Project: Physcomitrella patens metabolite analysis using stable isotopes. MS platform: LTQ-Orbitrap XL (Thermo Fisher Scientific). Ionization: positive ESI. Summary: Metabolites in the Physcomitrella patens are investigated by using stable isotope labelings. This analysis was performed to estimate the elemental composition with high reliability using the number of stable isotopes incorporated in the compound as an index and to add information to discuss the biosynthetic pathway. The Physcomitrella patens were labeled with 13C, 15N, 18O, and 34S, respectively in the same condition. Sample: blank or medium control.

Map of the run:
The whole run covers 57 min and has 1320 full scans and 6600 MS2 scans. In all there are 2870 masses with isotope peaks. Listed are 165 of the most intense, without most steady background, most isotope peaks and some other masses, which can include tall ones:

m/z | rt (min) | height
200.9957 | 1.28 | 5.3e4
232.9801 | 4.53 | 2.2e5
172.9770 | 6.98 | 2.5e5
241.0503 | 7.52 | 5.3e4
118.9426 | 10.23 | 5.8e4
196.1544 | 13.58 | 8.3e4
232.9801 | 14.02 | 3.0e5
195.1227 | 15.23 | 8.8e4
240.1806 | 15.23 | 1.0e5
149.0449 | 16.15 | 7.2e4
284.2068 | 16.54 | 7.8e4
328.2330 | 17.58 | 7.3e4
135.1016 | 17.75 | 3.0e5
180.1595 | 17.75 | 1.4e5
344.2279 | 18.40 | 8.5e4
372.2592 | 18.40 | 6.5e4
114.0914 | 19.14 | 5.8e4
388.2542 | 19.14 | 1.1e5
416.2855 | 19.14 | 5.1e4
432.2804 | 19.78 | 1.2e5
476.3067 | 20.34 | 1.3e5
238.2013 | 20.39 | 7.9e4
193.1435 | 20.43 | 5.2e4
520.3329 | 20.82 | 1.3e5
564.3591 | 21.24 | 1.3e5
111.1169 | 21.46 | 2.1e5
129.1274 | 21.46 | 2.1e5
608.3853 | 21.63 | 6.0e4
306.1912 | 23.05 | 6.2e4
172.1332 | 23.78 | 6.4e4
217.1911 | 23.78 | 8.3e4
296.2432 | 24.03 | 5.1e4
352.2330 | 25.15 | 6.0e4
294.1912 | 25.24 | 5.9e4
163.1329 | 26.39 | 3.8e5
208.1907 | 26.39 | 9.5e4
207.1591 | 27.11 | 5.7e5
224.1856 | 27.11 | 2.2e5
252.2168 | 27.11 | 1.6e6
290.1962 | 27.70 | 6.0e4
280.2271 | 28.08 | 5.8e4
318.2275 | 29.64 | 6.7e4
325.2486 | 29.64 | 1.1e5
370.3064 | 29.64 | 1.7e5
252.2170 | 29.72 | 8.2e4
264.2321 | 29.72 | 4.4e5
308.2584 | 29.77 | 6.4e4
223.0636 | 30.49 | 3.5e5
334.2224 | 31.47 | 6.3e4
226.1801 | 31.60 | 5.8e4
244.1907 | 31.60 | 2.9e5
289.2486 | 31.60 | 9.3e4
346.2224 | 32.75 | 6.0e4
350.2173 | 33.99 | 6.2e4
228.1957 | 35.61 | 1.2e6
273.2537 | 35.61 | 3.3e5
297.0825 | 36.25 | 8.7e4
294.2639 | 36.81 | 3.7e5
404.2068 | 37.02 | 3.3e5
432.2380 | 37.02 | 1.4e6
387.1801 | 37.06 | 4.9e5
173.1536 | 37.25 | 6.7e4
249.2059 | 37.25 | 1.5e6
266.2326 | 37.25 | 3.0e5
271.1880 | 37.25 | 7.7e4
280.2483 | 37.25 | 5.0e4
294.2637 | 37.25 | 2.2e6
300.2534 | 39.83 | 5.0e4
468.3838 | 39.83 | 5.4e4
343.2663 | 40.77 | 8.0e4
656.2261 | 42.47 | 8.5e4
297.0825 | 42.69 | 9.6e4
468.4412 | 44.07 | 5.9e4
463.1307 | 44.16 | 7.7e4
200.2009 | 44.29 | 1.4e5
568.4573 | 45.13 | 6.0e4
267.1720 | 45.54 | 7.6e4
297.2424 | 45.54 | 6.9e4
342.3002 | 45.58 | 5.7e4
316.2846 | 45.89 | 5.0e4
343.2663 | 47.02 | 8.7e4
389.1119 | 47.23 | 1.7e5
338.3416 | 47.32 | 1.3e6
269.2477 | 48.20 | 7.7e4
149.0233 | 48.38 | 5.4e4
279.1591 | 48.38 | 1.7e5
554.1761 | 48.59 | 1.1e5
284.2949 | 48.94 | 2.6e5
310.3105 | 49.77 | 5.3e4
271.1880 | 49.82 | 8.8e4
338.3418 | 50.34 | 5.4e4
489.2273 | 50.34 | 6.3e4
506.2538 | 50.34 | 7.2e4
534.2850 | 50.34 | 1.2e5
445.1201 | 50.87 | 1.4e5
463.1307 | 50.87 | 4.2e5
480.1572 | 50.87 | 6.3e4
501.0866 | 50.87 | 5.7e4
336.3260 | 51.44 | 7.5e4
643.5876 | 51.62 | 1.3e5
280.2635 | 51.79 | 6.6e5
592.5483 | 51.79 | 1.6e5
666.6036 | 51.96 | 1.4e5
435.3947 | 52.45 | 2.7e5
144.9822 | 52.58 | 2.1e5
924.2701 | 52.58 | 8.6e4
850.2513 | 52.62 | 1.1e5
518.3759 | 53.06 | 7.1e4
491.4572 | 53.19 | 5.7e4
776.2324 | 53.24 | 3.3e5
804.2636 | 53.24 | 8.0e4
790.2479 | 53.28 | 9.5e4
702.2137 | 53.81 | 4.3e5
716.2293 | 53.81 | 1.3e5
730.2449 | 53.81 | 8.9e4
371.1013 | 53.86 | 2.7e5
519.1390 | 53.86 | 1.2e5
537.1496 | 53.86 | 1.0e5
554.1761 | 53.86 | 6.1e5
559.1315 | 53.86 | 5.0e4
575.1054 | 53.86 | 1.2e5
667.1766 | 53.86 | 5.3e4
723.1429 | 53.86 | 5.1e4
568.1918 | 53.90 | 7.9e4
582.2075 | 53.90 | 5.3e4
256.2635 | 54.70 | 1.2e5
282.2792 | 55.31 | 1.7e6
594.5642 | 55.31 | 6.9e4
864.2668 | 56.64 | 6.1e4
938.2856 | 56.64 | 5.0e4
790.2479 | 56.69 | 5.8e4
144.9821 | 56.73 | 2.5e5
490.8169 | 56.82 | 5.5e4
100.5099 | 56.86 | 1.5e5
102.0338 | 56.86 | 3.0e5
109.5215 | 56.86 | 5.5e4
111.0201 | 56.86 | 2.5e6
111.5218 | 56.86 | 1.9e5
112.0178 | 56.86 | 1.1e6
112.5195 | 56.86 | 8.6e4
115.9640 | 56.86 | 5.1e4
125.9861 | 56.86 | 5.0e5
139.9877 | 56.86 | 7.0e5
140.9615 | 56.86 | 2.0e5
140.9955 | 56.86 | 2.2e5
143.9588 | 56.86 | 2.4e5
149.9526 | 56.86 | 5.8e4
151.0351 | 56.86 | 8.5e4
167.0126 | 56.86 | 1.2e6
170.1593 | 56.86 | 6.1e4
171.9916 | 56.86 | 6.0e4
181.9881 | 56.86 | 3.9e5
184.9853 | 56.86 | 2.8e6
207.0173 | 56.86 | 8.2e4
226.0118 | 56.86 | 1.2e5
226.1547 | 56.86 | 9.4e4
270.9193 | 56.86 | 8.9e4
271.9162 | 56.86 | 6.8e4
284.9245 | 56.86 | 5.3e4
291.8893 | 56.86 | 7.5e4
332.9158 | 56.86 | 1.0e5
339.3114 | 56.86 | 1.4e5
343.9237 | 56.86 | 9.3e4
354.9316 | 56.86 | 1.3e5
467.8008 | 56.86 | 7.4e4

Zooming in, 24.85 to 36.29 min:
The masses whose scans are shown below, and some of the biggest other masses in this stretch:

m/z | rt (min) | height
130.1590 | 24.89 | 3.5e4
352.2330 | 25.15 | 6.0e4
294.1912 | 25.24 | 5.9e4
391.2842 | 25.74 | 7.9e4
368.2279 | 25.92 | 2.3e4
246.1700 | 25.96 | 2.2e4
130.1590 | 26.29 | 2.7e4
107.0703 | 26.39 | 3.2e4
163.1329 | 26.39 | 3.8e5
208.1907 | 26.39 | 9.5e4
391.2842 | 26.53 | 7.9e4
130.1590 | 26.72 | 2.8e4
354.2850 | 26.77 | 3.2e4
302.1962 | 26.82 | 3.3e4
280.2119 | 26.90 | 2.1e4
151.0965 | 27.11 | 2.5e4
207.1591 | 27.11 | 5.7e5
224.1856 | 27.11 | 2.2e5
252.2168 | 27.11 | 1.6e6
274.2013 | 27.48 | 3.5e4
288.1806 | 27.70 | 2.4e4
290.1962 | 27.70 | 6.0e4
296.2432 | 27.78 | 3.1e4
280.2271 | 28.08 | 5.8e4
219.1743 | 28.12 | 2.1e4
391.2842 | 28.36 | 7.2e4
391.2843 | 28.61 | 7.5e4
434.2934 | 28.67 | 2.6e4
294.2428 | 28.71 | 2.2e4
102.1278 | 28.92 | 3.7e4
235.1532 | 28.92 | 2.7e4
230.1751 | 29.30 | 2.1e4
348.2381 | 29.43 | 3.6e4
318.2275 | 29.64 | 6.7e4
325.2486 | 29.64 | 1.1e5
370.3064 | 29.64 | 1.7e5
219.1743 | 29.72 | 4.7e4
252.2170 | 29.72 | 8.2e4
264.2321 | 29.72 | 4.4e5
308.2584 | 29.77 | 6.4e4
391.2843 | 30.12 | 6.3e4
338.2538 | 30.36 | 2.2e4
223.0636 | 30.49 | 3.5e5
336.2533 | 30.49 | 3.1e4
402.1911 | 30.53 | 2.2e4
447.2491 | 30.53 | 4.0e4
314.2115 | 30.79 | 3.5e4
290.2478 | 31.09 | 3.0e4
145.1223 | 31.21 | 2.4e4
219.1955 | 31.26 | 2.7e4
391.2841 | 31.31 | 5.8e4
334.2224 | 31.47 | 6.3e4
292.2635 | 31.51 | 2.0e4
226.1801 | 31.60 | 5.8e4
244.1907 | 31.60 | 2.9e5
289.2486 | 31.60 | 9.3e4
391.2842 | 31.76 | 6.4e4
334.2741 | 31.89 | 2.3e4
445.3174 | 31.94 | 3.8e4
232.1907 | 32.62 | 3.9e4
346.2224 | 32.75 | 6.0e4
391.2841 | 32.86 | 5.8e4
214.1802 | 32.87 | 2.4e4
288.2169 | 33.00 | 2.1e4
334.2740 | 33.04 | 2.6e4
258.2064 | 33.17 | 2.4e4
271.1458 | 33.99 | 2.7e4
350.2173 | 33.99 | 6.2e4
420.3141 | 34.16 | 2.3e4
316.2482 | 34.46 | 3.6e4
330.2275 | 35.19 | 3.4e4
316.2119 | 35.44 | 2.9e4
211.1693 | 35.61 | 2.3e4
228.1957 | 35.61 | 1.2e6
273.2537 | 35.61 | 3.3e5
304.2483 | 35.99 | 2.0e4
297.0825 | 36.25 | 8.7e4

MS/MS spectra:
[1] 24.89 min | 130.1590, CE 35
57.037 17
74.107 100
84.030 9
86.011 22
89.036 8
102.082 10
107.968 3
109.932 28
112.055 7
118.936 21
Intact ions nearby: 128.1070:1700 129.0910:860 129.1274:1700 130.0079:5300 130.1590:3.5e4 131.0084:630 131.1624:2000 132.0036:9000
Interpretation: Tentative composition C8H20N+. Some main peaks are unassigned, so the spectrum may be mixed.

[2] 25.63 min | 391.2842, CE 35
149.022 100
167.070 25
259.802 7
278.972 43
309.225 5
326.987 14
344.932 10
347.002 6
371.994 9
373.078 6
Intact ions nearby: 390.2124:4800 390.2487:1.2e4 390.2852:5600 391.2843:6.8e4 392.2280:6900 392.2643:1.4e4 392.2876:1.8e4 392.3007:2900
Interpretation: Tentative composition C24H39O4+. Estimated probability 0.66.
Peak assignments: m/z 149.022 C8H5O3+; m/z 167.070 C9H11O3+

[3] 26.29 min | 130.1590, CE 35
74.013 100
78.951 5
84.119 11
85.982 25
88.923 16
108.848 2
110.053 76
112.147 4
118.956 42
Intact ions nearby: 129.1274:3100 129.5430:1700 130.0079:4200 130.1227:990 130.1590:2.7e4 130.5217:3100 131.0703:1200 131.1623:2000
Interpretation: Tentative composition C8H20N+. Some main peaks are unassigned, so the spectrum may be mixed.

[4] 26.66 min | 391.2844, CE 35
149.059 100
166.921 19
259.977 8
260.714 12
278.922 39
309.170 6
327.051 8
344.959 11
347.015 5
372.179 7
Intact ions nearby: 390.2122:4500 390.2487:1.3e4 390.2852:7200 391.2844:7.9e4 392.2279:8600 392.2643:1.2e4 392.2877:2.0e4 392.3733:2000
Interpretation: Tentative composition C24H39O4+. Estimated probability 0.56.
Peak assignments: m/z 149.059 C9H9O2+

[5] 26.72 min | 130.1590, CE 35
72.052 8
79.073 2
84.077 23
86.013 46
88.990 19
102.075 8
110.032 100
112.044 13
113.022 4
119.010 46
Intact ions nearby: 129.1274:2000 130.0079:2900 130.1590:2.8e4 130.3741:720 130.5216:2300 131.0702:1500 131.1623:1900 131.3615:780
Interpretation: Tentative composition C8H20N+. Some main peaks are unassigned, so the spectrum may be mixed.

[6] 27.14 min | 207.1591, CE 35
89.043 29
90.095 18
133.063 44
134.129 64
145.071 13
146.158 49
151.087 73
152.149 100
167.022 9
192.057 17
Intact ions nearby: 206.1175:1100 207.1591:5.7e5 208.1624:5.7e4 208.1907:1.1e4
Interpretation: Tentative composition C10H23O4+. A better scan would help confirm this. Some main peaks are unassigned, so the spectrum may be mixed.

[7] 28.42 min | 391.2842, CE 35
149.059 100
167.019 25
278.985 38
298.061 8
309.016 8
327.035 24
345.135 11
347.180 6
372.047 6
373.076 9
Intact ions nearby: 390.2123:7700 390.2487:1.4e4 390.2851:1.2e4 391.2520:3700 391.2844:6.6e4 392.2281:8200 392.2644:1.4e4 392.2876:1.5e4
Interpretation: Tentative composition C24H39O4+. Estimated probability 0.54.
Peak assignments: m/z 149.059 C9H9O2+

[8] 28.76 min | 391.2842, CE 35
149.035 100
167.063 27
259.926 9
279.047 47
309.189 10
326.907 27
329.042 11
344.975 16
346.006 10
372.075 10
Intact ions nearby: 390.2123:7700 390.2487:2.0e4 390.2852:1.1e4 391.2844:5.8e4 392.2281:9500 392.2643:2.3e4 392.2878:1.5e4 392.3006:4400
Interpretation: Tentative composition C24H39O4+. A better scan would help confirm this. Some main peaks are unassigned, so the spectrum may be mixed.

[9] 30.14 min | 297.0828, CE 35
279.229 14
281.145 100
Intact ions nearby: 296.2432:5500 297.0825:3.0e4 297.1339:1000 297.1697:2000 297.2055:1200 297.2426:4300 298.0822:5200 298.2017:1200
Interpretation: Reads as siloxane background ion. A better scan would help confirm this. Estimated probability 0.93.

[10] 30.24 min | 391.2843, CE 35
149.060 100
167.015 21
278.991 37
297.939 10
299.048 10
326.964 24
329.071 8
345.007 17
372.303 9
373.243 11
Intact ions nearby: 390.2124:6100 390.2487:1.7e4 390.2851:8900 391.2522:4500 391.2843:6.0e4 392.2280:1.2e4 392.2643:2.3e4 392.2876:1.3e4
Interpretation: Tentative composition C24H39O4+. Some main peaks are unassigned, so the spectrum may be mixed.

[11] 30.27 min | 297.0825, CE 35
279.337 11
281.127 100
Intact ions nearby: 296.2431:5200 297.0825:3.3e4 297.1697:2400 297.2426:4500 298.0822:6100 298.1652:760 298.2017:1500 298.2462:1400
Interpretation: Reads as siloxane background ion. A better scan would help confirm this. Estimated probability 0.93.

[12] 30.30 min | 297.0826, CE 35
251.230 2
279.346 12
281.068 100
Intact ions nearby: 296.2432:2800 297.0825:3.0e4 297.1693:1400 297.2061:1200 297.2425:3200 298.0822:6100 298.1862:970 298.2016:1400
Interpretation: Reads as siloxane background ion. A better scan would help confirm this. Estimated probability 0.93.

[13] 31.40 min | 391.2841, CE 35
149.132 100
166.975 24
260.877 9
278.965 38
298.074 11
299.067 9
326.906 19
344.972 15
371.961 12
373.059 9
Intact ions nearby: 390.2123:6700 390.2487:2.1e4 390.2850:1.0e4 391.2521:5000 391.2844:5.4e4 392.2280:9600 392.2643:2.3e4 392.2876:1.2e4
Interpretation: Tentative composition C24H39O4+. Some main peaks are unassigned, so the spectrum may be mixed.

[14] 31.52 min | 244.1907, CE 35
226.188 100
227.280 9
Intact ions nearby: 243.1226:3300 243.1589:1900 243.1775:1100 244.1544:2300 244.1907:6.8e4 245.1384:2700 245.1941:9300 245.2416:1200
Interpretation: Ion formula C13H26NO3+; adduct and structure open. A better scan would help confirm this. Some main peaks are unassigned, so the spectrum may be mixed.

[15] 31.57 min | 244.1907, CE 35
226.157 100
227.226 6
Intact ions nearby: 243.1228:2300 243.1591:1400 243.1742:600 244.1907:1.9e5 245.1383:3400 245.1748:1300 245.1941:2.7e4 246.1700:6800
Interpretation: Ion formula C13H26NO3+; adduct and structure open. A better scan would help confirm this. Estimated probability 0.98.

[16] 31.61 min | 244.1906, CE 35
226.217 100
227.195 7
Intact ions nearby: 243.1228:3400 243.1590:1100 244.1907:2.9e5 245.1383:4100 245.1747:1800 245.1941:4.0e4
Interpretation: Ion formula C13H26NO3+; adduct and structure open. A better scan would help confirm this. Some main peaks are unassigned, so the spectrum may be mixed.

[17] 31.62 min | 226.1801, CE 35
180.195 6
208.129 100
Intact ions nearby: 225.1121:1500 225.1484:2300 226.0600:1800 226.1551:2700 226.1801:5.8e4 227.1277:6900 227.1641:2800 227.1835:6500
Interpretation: Ion formula C13H24NO2+; adduct and structure open. This ion alone may not settle the call. Some main peaks are unassigned, so the spectrum may be mixed.

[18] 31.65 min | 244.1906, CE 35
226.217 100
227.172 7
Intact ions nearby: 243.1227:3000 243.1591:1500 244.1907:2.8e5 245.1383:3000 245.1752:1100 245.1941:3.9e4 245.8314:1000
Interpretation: Ion formula C13H26NO3+; adduct and structure open. A better scan would help confirm this. Some main peaks are unassigned, so the spectrum may be mixed.

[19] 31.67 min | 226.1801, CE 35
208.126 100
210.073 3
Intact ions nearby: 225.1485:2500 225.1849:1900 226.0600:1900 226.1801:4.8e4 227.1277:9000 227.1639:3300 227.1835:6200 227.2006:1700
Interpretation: Ion formula C13H24NO2+; adduct and structure open. This ion alone may not settle the call. Some main peaks are unassigned, so the spectrum may be mixed.

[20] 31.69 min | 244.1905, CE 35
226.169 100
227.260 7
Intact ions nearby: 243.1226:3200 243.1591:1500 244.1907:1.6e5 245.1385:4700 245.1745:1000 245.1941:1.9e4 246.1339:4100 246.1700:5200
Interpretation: Ion formula C13H26NO3+; adduct and structure open. A better scan would help confirm this. Some main peaks are unassigned, so the spectrum may be mixed.

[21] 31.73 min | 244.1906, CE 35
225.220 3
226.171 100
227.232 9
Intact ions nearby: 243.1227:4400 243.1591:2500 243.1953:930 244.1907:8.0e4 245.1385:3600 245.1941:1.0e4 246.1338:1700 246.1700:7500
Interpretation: Tentative composition C13H26NO3+. A better scan would help confirm this. Some main peaks are unassigned, so the spectrum may be mixed.

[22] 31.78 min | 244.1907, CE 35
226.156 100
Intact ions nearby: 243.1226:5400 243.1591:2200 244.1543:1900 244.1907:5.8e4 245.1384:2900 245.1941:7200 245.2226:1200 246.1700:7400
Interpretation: Tentative composition C13H26NO3+. A better scan would help confirm this. Estimated probability 0.88.

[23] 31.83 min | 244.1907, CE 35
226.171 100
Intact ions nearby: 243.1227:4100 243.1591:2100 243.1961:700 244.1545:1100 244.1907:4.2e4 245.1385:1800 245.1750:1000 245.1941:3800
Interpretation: Tentative composition C13H26NO3+. A better scan would help confirm this. Some main peaks are unassigned, so the spectrum may be mixed.

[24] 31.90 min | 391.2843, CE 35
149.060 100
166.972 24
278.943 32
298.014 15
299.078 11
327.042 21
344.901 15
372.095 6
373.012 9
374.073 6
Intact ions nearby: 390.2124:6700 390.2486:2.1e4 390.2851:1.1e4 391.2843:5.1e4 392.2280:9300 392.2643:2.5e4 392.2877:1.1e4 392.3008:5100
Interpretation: Tentative composition C24H39O4+. Some main peaks are unassigned, so the spectrum may be mixed.

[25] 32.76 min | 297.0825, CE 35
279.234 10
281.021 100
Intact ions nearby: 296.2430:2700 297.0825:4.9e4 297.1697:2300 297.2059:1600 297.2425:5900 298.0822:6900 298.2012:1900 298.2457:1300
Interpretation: Reads as siloxane background ion. A better scan would help confirm this. Estimated probability 0.93.

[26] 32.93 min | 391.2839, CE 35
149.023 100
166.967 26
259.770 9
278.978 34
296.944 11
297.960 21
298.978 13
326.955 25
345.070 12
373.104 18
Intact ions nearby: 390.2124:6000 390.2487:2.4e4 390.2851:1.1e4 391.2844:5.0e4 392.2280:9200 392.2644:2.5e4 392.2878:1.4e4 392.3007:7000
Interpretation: Tentative composition C24H39O4+. Some main peaks are unassigned, so the spectrum may be mixed.

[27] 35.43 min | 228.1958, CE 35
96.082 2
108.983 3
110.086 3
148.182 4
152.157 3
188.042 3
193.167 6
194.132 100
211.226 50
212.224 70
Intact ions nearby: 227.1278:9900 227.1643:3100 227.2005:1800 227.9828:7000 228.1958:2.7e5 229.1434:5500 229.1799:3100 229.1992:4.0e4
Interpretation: Tentative composition C13H26NO2+. A better scan would help confirm this. Some main peaks are unassigned, so the spectrum may be mixed.

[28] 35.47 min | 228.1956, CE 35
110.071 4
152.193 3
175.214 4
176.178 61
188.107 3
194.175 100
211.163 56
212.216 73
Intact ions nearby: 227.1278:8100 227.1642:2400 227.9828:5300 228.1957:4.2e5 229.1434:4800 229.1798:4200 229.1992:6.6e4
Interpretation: Tentative composition C13H26NO2+. A better scan would help confirm this. Some main peaks are unassigned, so the spectrum may be mixed.

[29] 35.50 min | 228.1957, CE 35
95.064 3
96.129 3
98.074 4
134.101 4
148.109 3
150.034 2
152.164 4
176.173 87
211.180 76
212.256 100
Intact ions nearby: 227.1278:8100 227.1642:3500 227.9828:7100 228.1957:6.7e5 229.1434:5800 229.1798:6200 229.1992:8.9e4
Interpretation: Tentative composition C13H26NO2+. A better scan would help confirm this. Some main peaks are unassigned, so the spectrum may be mixed.

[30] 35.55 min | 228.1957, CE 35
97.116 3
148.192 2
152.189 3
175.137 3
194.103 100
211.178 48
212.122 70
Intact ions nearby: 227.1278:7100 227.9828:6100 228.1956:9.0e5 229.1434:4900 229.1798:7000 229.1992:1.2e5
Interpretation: Tentative composition C13H26NO2+. A better scan would help confirm this. Some main peaks are unassigned, so the spectrum may be mixed.

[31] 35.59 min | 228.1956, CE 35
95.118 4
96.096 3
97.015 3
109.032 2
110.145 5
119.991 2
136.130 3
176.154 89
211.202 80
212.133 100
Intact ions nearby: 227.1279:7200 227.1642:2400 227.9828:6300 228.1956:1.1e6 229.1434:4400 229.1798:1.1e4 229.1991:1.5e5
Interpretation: Tentative composition C13H26NO2+. A better scan would help confirm this. Some main peaks are unassigned, so the spectrum may be mixed.

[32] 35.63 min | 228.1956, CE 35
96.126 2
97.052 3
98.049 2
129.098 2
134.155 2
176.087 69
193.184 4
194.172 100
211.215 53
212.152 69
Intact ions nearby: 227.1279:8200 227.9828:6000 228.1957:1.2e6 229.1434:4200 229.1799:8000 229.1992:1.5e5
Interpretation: Tentative composition C13H26NO2+. A better scan would help confirm this. Some main peaks are unassigned, so the spectrum may be mixed.

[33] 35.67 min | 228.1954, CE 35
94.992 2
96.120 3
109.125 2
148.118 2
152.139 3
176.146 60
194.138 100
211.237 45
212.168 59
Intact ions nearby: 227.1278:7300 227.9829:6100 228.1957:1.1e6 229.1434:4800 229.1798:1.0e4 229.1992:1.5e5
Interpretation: Tentative composition C13H26NO2+. A better scan would help confirm this. Some main peaks are unassigned, so the spectrum may be mixed.

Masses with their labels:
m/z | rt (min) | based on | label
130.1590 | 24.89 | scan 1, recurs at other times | tentatively C8H20N+ (the spectrum may be mixed) (perhaps background, or a peak's tail)
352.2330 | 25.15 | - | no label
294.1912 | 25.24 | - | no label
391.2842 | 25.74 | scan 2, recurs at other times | tentatively C24H39O4+ (perhaps background, or a peak's tail)
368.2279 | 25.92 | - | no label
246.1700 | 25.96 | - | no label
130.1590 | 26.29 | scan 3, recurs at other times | tentatively C8H20N+ (the spectrum may be mixed) (perhaps background, or a peak's tail)
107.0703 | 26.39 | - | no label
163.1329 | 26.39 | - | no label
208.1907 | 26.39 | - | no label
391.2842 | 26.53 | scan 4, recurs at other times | tentatively C24H39O4+ (perhaps background, or a peak's tail)
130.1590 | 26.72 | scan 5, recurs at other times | tentatively C8H20N+ (the spectrum may be mixed) (perhaps background, or a peak's tail)
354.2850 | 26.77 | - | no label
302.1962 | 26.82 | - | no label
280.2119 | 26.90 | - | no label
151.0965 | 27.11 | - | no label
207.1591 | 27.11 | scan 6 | tentatively C10H23O4+ (the spectrum may be mixed)
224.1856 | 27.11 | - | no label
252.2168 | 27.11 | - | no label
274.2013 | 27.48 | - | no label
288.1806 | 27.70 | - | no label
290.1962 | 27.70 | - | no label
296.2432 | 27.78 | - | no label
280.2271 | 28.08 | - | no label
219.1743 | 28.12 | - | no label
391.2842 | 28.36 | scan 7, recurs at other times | tentatively C24H39O4+ (perhaps background, or a peak's tail)
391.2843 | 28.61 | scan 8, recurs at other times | tentatively C24H39O4+ (the spectrum may be mixed) (perhaps background, or a peak's tail)
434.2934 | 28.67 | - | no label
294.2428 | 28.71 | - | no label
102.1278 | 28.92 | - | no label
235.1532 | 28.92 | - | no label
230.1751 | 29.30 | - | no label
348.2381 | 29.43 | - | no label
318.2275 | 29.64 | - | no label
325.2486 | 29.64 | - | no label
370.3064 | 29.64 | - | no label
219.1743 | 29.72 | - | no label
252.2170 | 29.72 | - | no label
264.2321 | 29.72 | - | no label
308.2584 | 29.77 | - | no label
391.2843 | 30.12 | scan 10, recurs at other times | tentatively C24H39O4+ (the spectrum may be mixed) (perhaps background, or a peak's tail)
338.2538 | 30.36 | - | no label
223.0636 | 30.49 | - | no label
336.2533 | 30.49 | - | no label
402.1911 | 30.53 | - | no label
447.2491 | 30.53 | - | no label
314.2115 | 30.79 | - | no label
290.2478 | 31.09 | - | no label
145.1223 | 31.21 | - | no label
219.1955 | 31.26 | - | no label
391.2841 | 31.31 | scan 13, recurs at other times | tentatively C24H39O4+ (the spectrum may be mixed) (perhaps background, or a peak's tail)
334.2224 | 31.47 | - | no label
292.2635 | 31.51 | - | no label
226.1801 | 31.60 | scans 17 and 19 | probably C13H24NO2+ (the spectrum may be mixed)
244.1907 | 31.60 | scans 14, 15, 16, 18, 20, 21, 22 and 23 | probably C13H26NO3+ (the spectrum may be mixed)
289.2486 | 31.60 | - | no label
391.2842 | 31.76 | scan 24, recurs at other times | tentatively C24H39O4+ (the spectrum may be mixed) (perhaps background, or a peak's tail)
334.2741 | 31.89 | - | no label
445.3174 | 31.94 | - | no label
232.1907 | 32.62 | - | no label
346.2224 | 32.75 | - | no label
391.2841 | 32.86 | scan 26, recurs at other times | tentatively C24H39O4+ (the spectrum may be mixed) (perhaps background, or a peak's tail)
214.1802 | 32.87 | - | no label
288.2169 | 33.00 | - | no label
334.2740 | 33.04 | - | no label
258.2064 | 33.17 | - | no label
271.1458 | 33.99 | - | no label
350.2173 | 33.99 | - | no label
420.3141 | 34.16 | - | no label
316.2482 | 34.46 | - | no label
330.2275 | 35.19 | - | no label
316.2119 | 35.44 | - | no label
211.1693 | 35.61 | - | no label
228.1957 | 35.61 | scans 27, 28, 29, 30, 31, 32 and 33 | tentatively C13H26NO2+ (the spectrum may be mixed)
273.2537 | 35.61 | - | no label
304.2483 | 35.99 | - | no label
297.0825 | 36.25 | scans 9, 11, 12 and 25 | probably a siloxane background ion